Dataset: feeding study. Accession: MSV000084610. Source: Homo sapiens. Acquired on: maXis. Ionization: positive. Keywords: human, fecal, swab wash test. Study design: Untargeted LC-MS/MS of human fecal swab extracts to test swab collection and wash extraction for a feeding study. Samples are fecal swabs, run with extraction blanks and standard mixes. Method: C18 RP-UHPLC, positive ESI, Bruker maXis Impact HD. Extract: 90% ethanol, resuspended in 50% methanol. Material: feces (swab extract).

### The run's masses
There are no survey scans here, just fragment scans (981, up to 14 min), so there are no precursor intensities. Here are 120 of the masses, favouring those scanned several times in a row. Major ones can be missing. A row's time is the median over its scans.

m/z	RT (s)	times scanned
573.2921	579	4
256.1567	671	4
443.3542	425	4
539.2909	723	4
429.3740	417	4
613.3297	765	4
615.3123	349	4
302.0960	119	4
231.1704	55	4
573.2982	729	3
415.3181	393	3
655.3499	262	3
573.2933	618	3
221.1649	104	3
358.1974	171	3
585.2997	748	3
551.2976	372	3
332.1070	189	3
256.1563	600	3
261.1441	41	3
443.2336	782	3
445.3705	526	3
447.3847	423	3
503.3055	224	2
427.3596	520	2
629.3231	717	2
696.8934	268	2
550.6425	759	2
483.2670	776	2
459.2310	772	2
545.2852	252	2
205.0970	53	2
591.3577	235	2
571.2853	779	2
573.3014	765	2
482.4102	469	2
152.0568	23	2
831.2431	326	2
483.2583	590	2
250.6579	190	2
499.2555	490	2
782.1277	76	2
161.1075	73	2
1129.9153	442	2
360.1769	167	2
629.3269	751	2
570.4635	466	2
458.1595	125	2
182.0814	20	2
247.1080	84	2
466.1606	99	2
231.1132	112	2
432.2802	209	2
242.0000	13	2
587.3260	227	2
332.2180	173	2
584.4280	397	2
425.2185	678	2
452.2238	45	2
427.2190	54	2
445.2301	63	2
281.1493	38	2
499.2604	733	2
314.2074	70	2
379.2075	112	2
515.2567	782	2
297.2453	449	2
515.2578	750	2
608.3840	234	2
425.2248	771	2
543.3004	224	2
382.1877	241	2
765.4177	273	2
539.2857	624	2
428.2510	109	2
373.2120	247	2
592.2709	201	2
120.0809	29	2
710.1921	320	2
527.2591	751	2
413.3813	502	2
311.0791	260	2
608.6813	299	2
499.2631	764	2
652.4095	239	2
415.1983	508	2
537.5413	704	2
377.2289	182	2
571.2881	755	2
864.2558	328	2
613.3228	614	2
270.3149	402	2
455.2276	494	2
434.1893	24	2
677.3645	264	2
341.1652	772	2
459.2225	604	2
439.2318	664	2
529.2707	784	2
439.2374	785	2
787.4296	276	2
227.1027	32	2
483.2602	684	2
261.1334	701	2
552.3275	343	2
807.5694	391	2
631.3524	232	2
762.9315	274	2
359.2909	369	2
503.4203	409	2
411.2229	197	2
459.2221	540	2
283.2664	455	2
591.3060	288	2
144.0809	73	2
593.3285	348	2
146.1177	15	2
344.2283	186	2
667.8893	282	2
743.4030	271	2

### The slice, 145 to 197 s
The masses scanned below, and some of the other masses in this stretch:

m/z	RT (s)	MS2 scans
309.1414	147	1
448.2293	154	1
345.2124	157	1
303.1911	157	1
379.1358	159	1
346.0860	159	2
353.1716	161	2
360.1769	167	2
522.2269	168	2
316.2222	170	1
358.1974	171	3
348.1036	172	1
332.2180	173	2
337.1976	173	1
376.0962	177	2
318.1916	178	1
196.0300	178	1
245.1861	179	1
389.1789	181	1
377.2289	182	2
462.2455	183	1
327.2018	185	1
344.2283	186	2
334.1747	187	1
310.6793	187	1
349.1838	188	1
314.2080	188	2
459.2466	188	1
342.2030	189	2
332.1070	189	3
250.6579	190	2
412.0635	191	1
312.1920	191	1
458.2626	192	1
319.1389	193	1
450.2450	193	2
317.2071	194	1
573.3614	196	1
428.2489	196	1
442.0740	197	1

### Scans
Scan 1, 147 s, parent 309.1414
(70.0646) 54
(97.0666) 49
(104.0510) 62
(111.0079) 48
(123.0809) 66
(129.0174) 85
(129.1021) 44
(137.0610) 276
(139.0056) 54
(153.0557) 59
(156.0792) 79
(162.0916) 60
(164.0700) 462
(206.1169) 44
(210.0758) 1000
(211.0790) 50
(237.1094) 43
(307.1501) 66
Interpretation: C15H21N2O5+; most likely C15H20N2O5 as [M+H]+. No structure assigned.
Fragment ions:
70.0646: C4H8N+
111.0079: C5H3O3+
123.0809: C8H11O+
129.0174: C5H5O4+
129.1021: C6H13N2O+
153.0557: C8H9O3+
162.0916: C10H12NO+
164.0700: C9H10NO2+
206.1169: C12H16NO2+
210.0758: C10H12NO4+ loss of C5H9NO

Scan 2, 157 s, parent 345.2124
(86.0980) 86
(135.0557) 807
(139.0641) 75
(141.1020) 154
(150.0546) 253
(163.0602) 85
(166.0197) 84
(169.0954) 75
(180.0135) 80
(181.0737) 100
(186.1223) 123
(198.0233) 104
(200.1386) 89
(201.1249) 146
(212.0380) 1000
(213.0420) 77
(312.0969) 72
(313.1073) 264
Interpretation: C15H29N4O5+; most likely C15H28N4O5 as [M+H]+. No structure assigned. A better scan would help confirm this.
Fragment ions:
135.0557: C7H7N2O+
141.1020: C7H13N2O+
150.0546: C8H8NO2+
186.1223: C8H16N3O2+
200.1386: C9H18N3O2+
201.1249: C9H17N2O3+
Ranked candidates for C15H28N4O5 [M+H]+:
Asn-Val-Leu, CC(C)CC(NC(=O)C(NC(=O)C(N)CC(N)=O)C(C)C)C(=O)O 0.17
Asn-Val-Ile, CCC(C)C(NC(=O)C(NC(=O)C(N)CC(N)=O)C(C)C)C(=O)O 0.05
not listed 0.78

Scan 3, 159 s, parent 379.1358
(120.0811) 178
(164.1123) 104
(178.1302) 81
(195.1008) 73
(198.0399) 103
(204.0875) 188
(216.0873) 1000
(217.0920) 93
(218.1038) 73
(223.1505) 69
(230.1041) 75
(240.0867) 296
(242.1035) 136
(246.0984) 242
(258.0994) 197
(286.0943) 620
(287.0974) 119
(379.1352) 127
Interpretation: C15H19N6O6+; most likely C15H18N6O6 as [M+H]+. No structure assigned.
Fragment ions:
120.0811: C8H10N+
195.1008: C11H15O3+
258.0994: C12H12N5O2+
286.0943: C13H12N5O3+ loss of C2H7NO3
379.1352: precursor
Ranked candidates for C15H18N6O6 [M+H]+:
COC(=O)NC(C(=O)O)C(O)Cc1c(C)nc2n(C)c3nc[nH]c3c(=O)n12 (in silico) 0.22
not listed 0.78

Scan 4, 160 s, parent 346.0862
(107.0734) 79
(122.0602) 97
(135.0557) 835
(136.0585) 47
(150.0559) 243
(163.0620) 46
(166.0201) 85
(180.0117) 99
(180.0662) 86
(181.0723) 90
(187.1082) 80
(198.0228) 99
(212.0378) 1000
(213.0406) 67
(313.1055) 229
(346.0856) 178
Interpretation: C16H16N3O4S+; most likely C16H15N3O4S as [M+H]+. No structure assigned. Class: Benzimidazoles.
Fragment ions:
122.0602: C7H8NO+
135.0557: C7H7N2O+
150.0559: C8H8NO2+
180.0117: C8H6NO2S+
180.0662: C9H10NO3+
198.0228: C8H8NO3S+
212.0378: C9H10NO3S+
346.0856: precursor
Ranked candidates for C16H15N3O4S [M+H]+:
COc1c(C(=O)O)cnc(CSc2nc3ccc(O)cc3[nH]2)c1C (in silico) 0.19
not listed 0.81

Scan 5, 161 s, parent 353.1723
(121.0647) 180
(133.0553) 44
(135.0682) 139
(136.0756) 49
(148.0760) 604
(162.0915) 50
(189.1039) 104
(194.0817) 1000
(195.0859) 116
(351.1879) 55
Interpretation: C17H25N2O6+; most likely C17H24N2O6 as [M+H]+. No structure assigned. Class: Carboxylic acids and derivatives.
Fragment ions:
121.0647: C8H9O+
136.0756: C8H10NO+
148.0760: C9H10NO+
162.0915: C10H12NO+
194.0817: C10H12NO3+
Ranked candidates for C17H24N2O6 [M+H]+:
CC(C)CC(NC(=O)C(Cc1ccc(O)cc1)NCC(=O)O)C(=O)O (in silico) 0.17
CC(C)CC(NC(=O)CNC(Cc1ccc(O)cc1)C(=O)O)C(=O)O (in silico) 0.05
not listed 0.78

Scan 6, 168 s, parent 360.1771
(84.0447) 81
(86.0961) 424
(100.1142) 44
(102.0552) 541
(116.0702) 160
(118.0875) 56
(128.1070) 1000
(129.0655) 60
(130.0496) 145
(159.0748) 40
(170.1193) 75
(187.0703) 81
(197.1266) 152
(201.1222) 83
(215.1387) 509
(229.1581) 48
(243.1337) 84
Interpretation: C15H26N3O7+; most likely C15H25N3O7 as [M+H]+. No structure assigned.
Fragment ions:
84.0447: C4H6NO+
86.0961: C5H12N+
102.0552: C4H8NO2+
116.0702: C5H10NO2+
118.0875: C5H12NO2+
128.1070: C7H14NO+
129.0655: C5H9N2O2+
130.0496: C5H8NO3+
187.0703: C7H11N2O4+
201.1222: C9H17N2O3+
215.1387: C10H19N2O3+
243.1337: C11H19N2O4+

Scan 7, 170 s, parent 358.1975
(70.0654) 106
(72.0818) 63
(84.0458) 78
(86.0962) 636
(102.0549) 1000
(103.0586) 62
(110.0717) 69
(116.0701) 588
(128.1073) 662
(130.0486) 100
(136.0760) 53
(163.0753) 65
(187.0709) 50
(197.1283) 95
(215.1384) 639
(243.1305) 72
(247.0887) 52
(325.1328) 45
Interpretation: C16H28N3O6+; most likely C16H27N3O6 as [M+H]+. No structure assigned. Class: Carboxylic acids and derivatives.
Fragment ions:
70.0654: C4H8N+
72.0818: C4H10N+
86.0962: C5H12N+
102.0549: C4H8NO2+
110.0717: C5H8N3+
116.0701: C5H10NO2+
128.1073: C7H14NO+
130.0486: C5H8NO3+
136.0760: C8H10NO+
163.0753: C10H11O2+
187.0709: C7H11N2O4+
197.1283: C10H17N2O2+
215.1384: C10H19N2O3+

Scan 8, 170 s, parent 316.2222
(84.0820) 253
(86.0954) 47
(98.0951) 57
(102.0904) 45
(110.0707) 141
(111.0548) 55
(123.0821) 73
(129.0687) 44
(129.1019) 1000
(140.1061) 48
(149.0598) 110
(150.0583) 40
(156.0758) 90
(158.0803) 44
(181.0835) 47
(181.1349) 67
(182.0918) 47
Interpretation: Low-mass fragments fit 98.0951 C6H12N+, 84.0820 C5H10N+. Ranked ion formulas (unconfirmed): C15H30N3O4+ 0.15. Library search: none.

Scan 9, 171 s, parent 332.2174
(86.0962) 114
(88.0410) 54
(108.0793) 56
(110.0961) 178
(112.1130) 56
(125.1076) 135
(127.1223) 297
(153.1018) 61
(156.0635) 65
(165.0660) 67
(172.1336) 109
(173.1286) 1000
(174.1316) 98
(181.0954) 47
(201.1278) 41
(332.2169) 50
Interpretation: C15H30N3O5+; most likely C15H29N3O5 as [M+H]+. No structure assigned. Class: Carboxylic acids and derivatives.
Fragment ions:
86.0962: C5H12N+
110.0961: C7H12N+
112.1130: C7H14N+
125.1076: C7H13N2+
127.1223: C7H15N2+
153.1018: C8H13N2O+
165.0660: C8H9N2O2+
172.1336: C9H18NO2+
173.1286: C8H17N2O2+
201.1278: C14H17O+
332.2169: precursor

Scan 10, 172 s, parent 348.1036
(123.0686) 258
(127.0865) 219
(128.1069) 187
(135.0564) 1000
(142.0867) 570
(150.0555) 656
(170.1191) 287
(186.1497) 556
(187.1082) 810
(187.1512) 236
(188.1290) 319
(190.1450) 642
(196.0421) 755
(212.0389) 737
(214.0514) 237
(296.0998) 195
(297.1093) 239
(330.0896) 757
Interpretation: Best ion formula, uncertain: C16H18N3O4S+. A better scan would help confirm this.
Fragment ions:
127.0865: C6H11N2O+
135.0564: C7H7N2O+
142.0867: C7H12NO2+
150.0555: C8H8NO2+
196.0421: C9H10NO2S+
212.0389: C9H10NO3S+
214.0514: C12H8NO3+
330.0896: C16H16N3O3S+ loss of H2O

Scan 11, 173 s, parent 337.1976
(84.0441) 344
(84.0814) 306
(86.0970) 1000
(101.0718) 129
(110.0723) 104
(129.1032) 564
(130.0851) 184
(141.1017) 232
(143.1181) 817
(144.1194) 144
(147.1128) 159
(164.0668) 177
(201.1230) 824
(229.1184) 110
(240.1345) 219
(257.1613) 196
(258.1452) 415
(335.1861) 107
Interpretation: Low-mass fragments fit 129.1032 C6H13N2O+, 101.0718 C4H9N2O+, 86.0970 C5H12N+, 84.0814 C5H10N+, 84.0441 C4H6NO+. Ranked ion formulas (unconfirmed): C14H29N2O7+ 0.13. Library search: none.

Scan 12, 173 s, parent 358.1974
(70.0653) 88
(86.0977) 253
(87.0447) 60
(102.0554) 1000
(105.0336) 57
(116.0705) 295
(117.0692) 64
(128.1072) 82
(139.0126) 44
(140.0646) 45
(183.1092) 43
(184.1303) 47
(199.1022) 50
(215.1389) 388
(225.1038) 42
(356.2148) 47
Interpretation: C16H28N3O6+; most likely C16H27N3O6 as [M+H]+. No structure assigned.
Fragment ions:
70.0653: C4H8N+
86.0977: C5H12N+
87.0447: C4H7O2+
102.0554: C4H8NO2+
105.0336: C7H5O+
116.0705: C5H10NO2+
117.0692: C9H9+
128.1072: C7H14NO+
139.0126: C5H3N2O3+
215.1389: C10H19N2O3+
225.1038: C14H13N2O+

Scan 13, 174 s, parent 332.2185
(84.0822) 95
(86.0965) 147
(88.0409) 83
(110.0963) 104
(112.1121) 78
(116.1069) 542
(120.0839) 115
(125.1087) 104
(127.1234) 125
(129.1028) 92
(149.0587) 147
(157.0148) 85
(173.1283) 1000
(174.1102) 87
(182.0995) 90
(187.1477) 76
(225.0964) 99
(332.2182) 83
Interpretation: C15H30N3O5+; most likely C15H29N3O5 as [M+H]+. No structure assigned. Class: Carboxylic acids and derivatives. A better scan would help confirm this.
Fragment ions:
86.0965: C5H12N+
110.0963: C7H12N+
112.1121: C7H14N+
116.1069: C6H14NO+
127.1234: C7H15N2+
129.1028: C6H13N2O+
149.0587: C9H9O2+
173.1283: C8H17N2O2+
187.1477: C14H19+
332.2182: precursor

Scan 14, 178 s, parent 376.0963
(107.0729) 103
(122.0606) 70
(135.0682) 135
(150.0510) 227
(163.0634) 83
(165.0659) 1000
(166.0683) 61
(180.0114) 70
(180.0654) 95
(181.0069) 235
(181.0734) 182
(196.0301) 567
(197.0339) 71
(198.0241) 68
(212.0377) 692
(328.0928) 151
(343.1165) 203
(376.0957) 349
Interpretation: C17H18N3O5S+; most likely C17H17N3O5S as [M+H]+. No structure assigned. Class: Benzimidazoles.
Fragment ions:
122.0606: C7H8NO+
150.0510: C3H8N3O4+
165.0659: C8H9N2O2+
180.0114: C8H6NO2S+
180.0654: C9H10NO3+
181.0069: C7H5N2O2S+
212.0377: C9H10NO3S+
328.0928: C16H14N3O5+ loss of CH4S
376.0957: precursor

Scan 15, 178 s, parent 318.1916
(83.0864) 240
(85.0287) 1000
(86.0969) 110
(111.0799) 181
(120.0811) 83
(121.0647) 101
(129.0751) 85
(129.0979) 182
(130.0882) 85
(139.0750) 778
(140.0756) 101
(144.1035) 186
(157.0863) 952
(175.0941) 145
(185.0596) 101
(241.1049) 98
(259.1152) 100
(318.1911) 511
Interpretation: A weak lead: CAR 8:1;O2, C15H27NO6, [M+H]+.
Fragment ions:
83.0864: C6H11+
85.0287: C4H5O2+
86.0969: C5H12N+
111.0799: C7H11O+
120.0811: C8H10N+
121.0647: C8H9O+
139.0750: C8H11O2+
157.0863: C8H13O3+
318.1911: precursor

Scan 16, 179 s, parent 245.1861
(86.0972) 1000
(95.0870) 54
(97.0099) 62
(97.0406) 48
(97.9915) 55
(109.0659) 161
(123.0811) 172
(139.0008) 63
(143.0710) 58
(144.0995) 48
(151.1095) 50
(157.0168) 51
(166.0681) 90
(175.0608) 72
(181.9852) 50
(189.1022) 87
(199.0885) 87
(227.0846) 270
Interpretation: Best ion formula, uncertain: C12H25N2O3+. Class: Carboxylic acids and derivatives.
Fragment ions:
86.0972: C5H12N+
97.0406: C4H5N2O+
109.0659: C7H9O+
123.0811: C8H11O+
143.0710: C7H11O3+

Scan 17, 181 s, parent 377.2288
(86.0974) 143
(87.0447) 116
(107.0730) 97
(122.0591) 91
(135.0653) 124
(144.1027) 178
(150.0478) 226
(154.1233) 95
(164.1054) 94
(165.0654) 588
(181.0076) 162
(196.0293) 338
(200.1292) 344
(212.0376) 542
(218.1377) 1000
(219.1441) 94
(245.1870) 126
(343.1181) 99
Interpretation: C17H33N2O7+; most likely C17H32N2O7 as [M+H]+. No structure assigned. Class: Carboxylic acids and derivatives. A better scan would help confirm this.
Fragment ions:
86.0974: C5H12N+
87.0447: C4H7O2+
122.0591: C7H8NO+
135.0653: C5H11O4+
144.1027: C7H14NO2+
154.1233: C9H16NO+
165.0654: C8H9N2O2+
181.0076: C3H5N2O7+
200.1292: C10H18NO3+
218.1377: C10H20NO4+
245.1870: C12H25N2O3+

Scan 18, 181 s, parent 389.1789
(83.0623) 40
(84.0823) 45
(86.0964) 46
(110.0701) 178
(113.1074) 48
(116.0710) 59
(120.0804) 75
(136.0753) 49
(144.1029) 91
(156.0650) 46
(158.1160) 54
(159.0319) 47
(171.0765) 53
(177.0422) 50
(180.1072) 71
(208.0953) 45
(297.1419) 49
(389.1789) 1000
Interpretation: Best ion formula, uncertain: C19H25N4O5+. A better scan would help confirm this.
Fragment ions:
86.0964: C5H12N+
110.0701: C5H8N3+
113.1074: C6H13N2+
116.0710: C5H10NO2+
120.0804: C8H10N+
136.0753: C8H10NO+
144.1029: C7H14NO2+
156.0650: C7H10NO3+
171.0765: C7H11N2O3+
389.1789: precursor

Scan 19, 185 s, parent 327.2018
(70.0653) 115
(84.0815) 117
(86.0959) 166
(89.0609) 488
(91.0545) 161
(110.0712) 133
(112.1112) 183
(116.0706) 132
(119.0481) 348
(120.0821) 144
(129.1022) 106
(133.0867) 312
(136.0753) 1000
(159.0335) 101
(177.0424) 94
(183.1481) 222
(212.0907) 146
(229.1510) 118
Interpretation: Low-mass fragments fit 116.0706 C5H10NO2+, 112.1112 C7H14N+, 91.0545 C7H7+, 89.0609 C4H9O2+, 86.0959 C5H12N+, 84.0815 C5H10N+, 70.0653 C4H8N+. No formula scored well. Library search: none.

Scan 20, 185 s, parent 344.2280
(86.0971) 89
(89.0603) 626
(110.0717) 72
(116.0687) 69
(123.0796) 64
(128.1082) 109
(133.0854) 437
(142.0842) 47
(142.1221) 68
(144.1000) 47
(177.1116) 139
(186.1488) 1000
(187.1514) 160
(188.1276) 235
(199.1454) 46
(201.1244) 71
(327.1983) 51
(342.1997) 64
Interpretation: Best ion formula, uncertain: C14H34NO8+.
Fragment ions:
89.0603: C4H9O2+
123.0796: C8H11O+
133.0854: C6H13O3+
177.1116: C8H17O4+
186.1488: C10H20NO2+
188.1276: C9H18NO3+

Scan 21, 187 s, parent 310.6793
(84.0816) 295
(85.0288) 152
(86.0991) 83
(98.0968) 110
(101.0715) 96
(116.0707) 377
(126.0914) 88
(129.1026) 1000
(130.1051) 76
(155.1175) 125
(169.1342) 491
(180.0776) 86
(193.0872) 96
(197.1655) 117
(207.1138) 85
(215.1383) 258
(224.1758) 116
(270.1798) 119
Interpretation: Low-mass fragments fit 101.0715 C4H9N2O+, 98.0968 C6H12N+, 85.0288 C4H5O2+, 84.0816 C5H10N+. No formula scored well. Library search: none.

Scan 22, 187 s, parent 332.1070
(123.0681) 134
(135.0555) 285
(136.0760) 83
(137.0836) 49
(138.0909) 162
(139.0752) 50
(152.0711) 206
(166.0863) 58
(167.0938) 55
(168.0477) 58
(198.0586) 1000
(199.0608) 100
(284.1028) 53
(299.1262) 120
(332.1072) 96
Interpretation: C16H18N3O3S+; most likely C16H17N3O3S as [M+H]+. No structure assigned. Class: Benzimidazoles.
Fragment ions:
135.0555: C7H7N2O+
136.0760: C8H10NO+
138.0909: C8H12NO+
139.0752: C8H11O2+
152.0711: C8H10NO2+
166.0863: C9H12NO2+
168.0477: C8H10NOS+
198.0586: C9H12NO2S+
284.1028: C15H14N3O3+ loss of CH4S
332.1072: precursor
Ranked candidates for C16H17N3O3S [M+H]+:
COc1c(CO)cnc(CSc2nc3ccc(O)cc3[nH]2)c1C (in silico) 0.15
COc1c(C)cnc(CSc2nc3ccc(O)cc3[nH]2)c1OC 0.08
not listed 0.77

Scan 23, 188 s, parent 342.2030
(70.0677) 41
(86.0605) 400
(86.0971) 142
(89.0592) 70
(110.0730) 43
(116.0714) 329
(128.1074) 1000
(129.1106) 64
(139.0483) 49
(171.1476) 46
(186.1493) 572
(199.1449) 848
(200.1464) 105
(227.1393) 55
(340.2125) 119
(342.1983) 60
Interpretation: Low-mass fragments fit 116.0714 C5H10NO2+, 89.0592 C4H9O2+, 86.0971 C5H12N+, 86.0605 C4H8NO+. Ranked ion formulas (unconfirmed): C16H28N3O5+ 0.26. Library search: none.

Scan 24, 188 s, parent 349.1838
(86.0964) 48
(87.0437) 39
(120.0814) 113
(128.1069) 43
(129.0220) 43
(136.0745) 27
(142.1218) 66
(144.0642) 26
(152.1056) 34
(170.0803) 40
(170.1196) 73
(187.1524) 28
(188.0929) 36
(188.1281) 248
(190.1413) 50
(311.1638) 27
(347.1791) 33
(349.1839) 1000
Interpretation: Best ion formula, uncertain: C18H23F2N4O+. A better scan would help confirm this.
Fragment ions:
86.0964: C5H12N+
128.1069: C7H14NO+
142.1218: C8H16NO+
190.1413: C10H18F2N+

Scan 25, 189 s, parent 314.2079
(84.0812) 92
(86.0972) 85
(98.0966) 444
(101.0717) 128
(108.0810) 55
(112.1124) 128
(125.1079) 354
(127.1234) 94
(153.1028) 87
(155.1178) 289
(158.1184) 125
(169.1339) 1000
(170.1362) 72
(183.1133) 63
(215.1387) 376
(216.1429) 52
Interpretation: Low-mass fragments fit 158.1184 C8H16NO2+, 127.1234 C7H15N2+, 125.1079 C7H13N2+, 112.1124 C7H14N+, 108.0810 C7H10N+, 101.0717 C4H9N2O+, 98.0966 C6H12N+, 86.0972 C5H12N+, 84.0812 C5H10N+. Ranked ion formulas (unconfirmed): C15H28N3O4+ 0.34. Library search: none.

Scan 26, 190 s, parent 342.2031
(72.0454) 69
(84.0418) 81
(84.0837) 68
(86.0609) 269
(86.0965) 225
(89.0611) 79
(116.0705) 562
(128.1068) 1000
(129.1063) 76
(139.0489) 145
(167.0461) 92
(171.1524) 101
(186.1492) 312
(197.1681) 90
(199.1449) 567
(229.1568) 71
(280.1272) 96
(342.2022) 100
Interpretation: Low-mass fragments fit 116.0705 C5H10NO2+, 86.0965 C5H12N+, 86.0609 C4H8NO+, 72.0454 C3H6NO+. Ranked ion formulas (unconfirmed): C16H28N3O5+ 0.22. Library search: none.

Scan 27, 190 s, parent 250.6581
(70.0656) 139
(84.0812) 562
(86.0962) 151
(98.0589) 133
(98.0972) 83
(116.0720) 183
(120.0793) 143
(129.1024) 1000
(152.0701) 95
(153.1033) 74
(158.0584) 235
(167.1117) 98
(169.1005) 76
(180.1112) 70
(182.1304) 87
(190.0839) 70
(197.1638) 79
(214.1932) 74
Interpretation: No formula scored well. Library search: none.

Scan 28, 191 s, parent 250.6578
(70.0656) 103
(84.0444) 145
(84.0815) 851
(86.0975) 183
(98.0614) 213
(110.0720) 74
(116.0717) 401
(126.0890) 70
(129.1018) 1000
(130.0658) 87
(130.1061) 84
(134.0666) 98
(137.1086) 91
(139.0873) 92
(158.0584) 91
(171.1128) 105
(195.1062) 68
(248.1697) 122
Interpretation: No formula scored well. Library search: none.

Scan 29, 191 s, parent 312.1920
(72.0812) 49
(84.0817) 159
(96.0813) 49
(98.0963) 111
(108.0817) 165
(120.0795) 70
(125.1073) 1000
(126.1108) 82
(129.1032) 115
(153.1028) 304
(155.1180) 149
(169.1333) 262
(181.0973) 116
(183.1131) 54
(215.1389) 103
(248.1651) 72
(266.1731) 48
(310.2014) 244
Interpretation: Low-mass fragments fit 129.1032 C6H13N2O+, 125.1073 C7H13N2+, 108.0817 C7H10N+, 98.0963 C6H12N+, 84.0817 C5H10N+. Ranked ion formulas (unconfirmed): C15H26N3O4+ 0.38. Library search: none.

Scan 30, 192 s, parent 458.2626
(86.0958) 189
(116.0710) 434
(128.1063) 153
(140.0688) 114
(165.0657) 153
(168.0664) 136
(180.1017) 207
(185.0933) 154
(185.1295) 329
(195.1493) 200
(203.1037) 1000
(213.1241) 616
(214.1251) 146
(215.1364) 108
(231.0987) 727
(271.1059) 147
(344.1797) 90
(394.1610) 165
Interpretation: Low-mass fragments fit 116.0710 C5H10NO2+, 86.0958 C5H12N+. No formula scored well. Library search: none.

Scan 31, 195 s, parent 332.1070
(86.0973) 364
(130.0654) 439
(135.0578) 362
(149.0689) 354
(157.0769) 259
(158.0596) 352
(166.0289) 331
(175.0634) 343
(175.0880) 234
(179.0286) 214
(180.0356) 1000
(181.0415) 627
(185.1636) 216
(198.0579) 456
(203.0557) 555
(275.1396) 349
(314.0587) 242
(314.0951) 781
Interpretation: C16H18N3O3S+; most likely C16H17N3O3S as [M+H]+. No structure assigned. Class: Benzimidazoles. A better scan would help confirm this.
Fragment ions:
86.0973: C5H12N+
130.0654: C9H8N+
135.0578: C4H11N2OS+
157.0769: C10H9N2+
158.0596: C10H8NO+
175.0880: C10H11N2O+
179.0286: C8H7N2OS+
181.0415: C8H9N2OS+
198.0579: C9H12NO2S+
314.0951: C16H16N3O2S+ loss of H2O
Ranked candidates for C16H17N3O3S [M+H]+:
COc1ccc2nc(SCc3[nH]cc(C)c(=O)c3CO)[nH]c2c1 (in silico) 0.13
COc1ccc2nc(S(=O)Cc3[nH]cc(C)c(=O)c3C)[nH]c2c1 0.04
not listed 0.83

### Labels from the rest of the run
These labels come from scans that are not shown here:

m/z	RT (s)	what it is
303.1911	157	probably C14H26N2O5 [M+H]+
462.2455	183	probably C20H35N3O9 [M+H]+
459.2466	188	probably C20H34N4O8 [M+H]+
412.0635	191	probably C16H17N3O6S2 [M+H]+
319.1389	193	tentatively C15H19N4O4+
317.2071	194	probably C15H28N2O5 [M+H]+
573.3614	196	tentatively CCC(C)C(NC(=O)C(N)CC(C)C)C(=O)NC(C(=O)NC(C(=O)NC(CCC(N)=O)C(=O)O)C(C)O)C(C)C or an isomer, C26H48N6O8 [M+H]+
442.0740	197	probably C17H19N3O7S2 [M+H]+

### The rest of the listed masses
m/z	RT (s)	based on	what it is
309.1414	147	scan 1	probably C15H20N2O5 [M+H]+
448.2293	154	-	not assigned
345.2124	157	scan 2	probably C15H28N4O5 [M+H]+
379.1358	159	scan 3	probably C15H18N6O6 [M+H]+
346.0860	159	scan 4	probably C16H15N3O4S [M+H]+
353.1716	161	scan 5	probably C17H24N2O6 [M+H]+
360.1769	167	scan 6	probably C15H25N3O7 [M+H]+
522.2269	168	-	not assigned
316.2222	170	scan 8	not assigned
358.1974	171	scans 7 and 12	probably C16H27N3O6 [M+H]+
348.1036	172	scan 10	tentatively C16H18N3O4S+
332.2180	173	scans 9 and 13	probably C15H29N3O5 [M+H]+
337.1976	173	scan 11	not assigned
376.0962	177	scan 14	probably C17H17N3O5S [M+H]+
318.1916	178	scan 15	tentatively CAR 8:1;O2, C15H27NO6 [M+H]+
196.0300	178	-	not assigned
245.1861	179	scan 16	tentatively C12H25N2O3+
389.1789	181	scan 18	tentatively C19H25N4O5+
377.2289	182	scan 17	probably C17H32N2O7 [M+H]+
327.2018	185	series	likely a PEG-type polymer or detergent, in a series with steps of C2H4O
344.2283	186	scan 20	tentatively C14H34NO8+
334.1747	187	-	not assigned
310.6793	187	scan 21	not assigned
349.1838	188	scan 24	tentatively C18H23F2N4O+
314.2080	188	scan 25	not assigned
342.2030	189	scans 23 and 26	not assigned
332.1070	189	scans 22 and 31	probably C16H17N3O3S [M+H]+
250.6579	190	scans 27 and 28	not assigned
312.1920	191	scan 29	not assigned
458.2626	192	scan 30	not assigned
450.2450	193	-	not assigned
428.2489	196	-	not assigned